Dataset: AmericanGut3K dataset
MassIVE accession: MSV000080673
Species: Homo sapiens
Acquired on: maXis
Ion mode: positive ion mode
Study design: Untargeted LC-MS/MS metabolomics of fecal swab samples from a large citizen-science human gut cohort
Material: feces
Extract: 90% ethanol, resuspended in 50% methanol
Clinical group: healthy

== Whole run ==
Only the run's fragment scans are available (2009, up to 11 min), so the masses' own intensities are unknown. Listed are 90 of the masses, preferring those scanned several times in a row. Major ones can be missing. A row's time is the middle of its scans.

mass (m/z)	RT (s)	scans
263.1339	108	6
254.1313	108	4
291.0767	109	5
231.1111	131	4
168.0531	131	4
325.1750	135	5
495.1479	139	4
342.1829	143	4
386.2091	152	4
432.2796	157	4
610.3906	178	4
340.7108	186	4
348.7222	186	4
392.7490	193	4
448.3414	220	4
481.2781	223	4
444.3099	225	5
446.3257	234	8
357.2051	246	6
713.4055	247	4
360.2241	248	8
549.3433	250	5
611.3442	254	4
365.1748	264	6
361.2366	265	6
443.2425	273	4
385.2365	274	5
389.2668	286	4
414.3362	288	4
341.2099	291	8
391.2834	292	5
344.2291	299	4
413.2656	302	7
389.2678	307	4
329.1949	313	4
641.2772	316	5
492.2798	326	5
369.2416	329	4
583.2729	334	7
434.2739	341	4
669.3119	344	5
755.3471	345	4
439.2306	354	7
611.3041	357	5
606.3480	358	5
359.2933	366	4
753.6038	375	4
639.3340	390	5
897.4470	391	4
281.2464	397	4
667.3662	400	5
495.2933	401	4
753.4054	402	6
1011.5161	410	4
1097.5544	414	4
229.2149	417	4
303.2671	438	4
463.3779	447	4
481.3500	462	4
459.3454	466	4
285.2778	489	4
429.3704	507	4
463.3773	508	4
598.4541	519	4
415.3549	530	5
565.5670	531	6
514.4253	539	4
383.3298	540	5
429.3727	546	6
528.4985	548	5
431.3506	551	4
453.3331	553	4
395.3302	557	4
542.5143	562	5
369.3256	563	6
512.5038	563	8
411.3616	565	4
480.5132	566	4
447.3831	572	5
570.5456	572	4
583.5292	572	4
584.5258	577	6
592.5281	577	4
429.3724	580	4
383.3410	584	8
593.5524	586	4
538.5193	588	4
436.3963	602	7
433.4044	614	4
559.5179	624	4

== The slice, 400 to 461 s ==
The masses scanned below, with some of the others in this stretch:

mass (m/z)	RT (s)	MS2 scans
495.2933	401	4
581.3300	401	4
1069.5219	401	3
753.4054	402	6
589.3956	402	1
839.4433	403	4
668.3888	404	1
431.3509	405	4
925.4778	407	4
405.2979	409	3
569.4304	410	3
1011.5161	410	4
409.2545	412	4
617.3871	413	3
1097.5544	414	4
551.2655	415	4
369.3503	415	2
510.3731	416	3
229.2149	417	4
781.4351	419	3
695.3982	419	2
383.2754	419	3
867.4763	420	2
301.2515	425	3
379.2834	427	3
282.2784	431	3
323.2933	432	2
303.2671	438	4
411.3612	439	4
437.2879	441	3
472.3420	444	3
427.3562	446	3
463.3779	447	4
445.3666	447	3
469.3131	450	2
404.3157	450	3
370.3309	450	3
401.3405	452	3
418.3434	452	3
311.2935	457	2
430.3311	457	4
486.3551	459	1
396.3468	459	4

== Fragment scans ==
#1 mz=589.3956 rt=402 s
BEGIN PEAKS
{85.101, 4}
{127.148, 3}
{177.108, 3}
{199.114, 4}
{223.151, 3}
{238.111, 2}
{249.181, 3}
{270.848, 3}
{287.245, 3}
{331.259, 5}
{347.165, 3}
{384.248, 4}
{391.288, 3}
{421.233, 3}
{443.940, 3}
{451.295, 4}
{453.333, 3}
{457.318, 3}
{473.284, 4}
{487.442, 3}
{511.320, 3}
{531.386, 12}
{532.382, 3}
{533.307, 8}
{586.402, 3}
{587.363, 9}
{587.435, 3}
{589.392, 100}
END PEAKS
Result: Fragments with one fitting formula: 127.148 C9H19+, 85.101 C6H13+. Formula: undetermined. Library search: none.

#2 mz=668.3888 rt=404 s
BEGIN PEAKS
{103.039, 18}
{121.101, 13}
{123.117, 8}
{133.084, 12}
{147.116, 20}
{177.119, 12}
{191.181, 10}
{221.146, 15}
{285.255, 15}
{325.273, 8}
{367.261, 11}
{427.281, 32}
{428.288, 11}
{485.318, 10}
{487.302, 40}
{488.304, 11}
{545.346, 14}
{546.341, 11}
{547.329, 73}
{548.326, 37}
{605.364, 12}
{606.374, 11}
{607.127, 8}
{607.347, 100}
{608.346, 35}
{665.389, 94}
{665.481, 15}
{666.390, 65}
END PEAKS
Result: Fragments with one fitting formula: 147.116 C11H15+, 121.101 C9H13+. Formula: undetermined. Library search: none.

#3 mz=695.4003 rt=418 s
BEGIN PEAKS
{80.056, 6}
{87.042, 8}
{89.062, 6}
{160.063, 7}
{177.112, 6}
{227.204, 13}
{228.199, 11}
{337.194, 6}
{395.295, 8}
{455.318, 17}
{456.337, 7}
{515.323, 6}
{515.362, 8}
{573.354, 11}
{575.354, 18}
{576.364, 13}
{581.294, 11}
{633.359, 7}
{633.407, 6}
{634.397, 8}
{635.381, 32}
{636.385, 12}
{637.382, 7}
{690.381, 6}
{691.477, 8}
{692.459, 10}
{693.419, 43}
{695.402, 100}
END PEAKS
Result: Fragments with one fitting formula: 87.042 C4H7O2+. Formula: undetermined. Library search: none.

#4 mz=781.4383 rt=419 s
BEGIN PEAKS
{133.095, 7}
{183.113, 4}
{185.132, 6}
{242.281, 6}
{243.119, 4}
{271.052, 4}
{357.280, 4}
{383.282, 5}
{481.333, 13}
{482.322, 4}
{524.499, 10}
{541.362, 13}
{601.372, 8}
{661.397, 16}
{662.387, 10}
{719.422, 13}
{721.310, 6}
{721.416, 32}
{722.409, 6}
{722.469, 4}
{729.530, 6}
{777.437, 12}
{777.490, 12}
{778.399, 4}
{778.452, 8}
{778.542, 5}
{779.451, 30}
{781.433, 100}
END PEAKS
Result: Mass differences fit C6H12O6 to 601.372. Fragments with one fitting formula: 133.095 C5H13N2O2+. Formula: undetermined. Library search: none.

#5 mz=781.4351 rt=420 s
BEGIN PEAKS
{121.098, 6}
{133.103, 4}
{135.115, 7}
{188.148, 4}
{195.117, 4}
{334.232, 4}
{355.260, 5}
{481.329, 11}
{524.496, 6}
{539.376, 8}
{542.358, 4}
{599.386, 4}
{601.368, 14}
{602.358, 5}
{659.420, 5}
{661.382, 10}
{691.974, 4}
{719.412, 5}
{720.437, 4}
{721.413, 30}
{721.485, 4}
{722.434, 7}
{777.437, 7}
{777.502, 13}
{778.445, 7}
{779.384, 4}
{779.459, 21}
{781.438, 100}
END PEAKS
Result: Mass differences fit C6H12O6 to 601.368. Fragments with one fitting formula: 135.115 C10H15+. Formula: undetermined. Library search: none.

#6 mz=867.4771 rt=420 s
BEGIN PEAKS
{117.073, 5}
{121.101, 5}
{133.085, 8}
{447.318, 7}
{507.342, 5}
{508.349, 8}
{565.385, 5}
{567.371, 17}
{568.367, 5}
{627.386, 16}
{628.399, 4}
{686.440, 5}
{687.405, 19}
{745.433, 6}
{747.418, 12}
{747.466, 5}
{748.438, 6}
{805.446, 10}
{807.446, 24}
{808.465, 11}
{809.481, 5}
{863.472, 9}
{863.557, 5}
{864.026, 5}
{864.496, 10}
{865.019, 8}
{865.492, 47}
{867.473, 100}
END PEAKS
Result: Mass differences fit C2H4O2 to 807.446, C6H12O6 to 687.405. Fragments with one fitting formula: 133.085 C6H13O3+, 121.101 C9H13+. Often a marker: 133.085 (polyethylene glycol unit); isomers are possible. Formula: undetermined. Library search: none.

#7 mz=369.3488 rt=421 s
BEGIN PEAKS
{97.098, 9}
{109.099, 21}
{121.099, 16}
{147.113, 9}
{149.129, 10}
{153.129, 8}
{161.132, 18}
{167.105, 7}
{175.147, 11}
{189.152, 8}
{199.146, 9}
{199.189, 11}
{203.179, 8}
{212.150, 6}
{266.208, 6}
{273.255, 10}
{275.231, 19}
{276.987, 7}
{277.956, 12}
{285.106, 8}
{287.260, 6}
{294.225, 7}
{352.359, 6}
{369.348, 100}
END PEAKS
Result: Tentative composition C27H45+. This scan alone may not settle the call.

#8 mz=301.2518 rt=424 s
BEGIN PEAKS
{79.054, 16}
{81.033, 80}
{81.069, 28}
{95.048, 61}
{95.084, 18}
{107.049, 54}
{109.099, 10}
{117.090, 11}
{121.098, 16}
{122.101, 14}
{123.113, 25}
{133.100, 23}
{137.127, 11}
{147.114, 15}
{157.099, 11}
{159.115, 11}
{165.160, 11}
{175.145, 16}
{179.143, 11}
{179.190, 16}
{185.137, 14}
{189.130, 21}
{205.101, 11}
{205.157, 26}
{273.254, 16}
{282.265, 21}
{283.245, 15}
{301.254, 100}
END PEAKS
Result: Mass differences fit CO to 273.254. Formula candidates: C21H33O+, score 0.65. Under C21H33O+: fragment formulas: 107.049 C7H7O+, 95.048 C6H7O+, 81.069 C6H9+, 81.033 C5H5O+. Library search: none.

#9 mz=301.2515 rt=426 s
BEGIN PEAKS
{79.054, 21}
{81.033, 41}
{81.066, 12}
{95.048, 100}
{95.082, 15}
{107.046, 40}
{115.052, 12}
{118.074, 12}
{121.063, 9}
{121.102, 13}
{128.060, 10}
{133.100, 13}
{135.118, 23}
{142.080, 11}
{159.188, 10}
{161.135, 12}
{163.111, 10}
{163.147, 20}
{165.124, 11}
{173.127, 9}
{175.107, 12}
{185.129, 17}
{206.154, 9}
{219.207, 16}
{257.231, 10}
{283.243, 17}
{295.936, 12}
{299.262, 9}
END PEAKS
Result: Fragments: 163.147 C12H19+, 163.111 C11H15O+, 133.100 C10H13+, 95.048 C6H7O+, 81.033 C5H5O+, 79.054 C6H7+. Tentative composition C21H33O+.

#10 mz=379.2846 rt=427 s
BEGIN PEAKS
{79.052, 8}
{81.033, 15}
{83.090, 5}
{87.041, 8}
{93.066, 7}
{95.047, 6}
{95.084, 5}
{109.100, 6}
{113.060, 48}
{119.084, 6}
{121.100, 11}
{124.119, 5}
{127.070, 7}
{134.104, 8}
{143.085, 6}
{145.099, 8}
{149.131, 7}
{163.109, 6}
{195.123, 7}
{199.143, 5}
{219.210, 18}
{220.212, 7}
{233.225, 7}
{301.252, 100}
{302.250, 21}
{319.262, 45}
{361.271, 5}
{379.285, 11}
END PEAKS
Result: Mass differences fit C2H4O2 to 319.262. Composition C23H39O4+; not identified further. This scan alone may not settle the call.

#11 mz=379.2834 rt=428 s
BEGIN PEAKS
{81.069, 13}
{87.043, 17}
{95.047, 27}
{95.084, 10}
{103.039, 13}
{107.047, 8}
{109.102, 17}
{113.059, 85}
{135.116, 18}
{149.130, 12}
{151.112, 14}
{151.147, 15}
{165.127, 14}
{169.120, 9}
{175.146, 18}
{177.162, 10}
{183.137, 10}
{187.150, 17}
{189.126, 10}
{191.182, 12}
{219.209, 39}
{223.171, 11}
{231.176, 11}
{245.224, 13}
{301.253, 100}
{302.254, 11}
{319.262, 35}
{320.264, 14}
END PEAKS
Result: Peaks explained: 319.262 C21H35O2+, 219.209 C16H27+, 175.146 C13H19+, 135.116 C10H15+, 113.059 C6H9O2+, 87.043 C4H7O2+. Likely formula C23H38O4 ([M+H]+, ion C23H39O4+). Estimated probability 0.81.
Structure candidates for C23H38O4 [M+H]+, most likely first: 51% Persenone A, CCCCCC=CCC=CCCCCCC=CC(=O)CC(O)COC(C)=O | 49% other

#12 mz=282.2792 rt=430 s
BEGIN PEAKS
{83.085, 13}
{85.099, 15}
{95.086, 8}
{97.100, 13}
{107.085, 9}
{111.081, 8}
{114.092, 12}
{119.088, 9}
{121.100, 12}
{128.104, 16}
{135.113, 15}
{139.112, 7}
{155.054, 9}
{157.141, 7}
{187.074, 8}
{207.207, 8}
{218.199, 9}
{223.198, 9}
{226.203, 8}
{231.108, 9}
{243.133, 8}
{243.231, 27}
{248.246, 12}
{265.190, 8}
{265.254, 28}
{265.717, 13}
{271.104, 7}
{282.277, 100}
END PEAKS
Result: Fragments: 121.100 C9H13+, 107.085 C8H11+, 97.100 C7H13+, 83.085 C6H11+. Composition C18H36NO+; not identified further.

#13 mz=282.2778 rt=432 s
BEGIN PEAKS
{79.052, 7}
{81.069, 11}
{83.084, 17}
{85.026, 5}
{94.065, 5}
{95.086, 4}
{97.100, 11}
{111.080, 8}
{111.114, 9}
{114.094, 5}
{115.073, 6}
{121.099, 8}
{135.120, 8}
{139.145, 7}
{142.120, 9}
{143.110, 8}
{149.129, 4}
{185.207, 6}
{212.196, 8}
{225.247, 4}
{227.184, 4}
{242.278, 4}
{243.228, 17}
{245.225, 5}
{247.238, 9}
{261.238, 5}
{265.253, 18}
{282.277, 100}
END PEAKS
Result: Mass differences fit H2O + NH3 to 247.238. Composition C18H36NO+; not identified further. This scan alone may not settle the call.

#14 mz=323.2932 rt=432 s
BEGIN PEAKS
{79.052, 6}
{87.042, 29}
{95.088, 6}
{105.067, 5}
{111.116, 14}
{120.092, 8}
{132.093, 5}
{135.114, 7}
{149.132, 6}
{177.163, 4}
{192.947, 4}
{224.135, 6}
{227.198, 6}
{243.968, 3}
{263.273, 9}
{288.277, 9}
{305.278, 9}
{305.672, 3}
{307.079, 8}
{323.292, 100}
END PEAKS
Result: Tentative composition C21H39O2+. This scan alone may not settle the call.

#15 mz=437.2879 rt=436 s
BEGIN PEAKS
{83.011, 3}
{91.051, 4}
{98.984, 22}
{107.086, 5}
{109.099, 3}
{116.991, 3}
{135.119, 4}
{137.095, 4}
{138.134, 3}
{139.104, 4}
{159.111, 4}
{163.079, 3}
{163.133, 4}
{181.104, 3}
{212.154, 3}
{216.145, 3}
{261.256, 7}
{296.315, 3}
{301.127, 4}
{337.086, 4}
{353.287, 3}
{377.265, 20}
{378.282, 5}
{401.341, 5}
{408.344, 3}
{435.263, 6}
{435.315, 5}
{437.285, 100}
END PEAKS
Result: Mass differences fit C2H4O2 to 377.265. Tentative composition C23H42NaO6+. This scan alone may not settle the call.

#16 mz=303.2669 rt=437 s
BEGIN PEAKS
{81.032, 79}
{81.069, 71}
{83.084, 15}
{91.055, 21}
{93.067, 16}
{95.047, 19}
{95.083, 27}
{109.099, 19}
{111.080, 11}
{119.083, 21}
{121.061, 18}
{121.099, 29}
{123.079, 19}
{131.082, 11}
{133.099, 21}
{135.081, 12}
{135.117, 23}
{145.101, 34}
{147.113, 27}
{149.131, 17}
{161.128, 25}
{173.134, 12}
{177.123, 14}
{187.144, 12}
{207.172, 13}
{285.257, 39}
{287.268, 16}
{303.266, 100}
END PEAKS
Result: Composition C21H35O+; not identified further. This scan alone may not settle the call.

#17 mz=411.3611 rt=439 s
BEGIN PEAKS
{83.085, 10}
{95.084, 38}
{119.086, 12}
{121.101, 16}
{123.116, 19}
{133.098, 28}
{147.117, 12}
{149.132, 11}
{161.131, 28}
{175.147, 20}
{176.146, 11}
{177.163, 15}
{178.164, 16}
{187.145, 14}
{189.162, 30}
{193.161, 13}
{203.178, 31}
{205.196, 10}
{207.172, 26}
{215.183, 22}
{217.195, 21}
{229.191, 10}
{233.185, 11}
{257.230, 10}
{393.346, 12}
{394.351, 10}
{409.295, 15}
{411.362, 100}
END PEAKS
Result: Mass differences fit H2O to 393.346. Fragments with one fitting formula: 161.131 C12H17+, 149.132 C11H17+, 123.116 C9H15+, 121.101 C9H13+, 83.085 C6H11+. Formula: undetermined. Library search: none.

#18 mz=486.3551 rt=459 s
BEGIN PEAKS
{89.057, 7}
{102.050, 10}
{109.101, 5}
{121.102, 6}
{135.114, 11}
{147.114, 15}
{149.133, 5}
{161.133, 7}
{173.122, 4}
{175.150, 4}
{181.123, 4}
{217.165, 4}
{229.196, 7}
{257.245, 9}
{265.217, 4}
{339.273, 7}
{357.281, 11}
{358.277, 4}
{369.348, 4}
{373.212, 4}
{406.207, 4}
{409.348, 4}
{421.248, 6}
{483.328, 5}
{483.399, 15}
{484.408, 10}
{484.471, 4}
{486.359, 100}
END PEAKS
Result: Fragments with one fitting formula: 109.101 C8H13+. Formula: undetermined. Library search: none.

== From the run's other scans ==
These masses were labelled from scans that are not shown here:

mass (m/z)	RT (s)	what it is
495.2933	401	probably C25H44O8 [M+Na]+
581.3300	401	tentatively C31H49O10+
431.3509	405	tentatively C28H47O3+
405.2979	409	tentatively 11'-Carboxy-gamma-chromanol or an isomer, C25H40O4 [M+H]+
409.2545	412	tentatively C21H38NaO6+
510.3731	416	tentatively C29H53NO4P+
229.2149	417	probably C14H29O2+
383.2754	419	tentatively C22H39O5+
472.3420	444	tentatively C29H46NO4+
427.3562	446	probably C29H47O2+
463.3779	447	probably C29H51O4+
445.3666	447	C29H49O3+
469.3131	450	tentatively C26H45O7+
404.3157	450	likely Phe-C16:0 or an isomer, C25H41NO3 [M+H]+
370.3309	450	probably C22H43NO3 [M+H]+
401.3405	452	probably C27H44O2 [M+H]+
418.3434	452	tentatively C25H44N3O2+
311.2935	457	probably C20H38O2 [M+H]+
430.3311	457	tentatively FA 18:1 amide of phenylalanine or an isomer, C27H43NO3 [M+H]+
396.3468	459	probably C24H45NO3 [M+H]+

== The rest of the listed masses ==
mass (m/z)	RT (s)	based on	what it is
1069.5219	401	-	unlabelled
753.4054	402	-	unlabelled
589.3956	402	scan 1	unlabelled
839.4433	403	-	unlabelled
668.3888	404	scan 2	unlabelled
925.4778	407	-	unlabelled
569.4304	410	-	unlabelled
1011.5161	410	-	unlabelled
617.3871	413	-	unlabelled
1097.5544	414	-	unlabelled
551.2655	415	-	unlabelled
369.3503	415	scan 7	tentatively C27H45+
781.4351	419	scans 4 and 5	unlabelled
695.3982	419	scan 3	unlabelled
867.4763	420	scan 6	unlabelled
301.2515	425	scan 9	tentatively C21H33O+
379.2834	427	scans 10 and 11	probably C23H38O4 [M+H]+
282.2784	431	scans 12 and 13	probably C18H36NO+
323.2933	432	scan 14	tentatively C21H39O2+
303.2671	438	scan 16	probably C21H35O+
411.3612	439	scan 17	unlabelled
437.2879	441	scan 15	tentatively C23H42NaO6+
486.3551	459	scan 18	unlabelled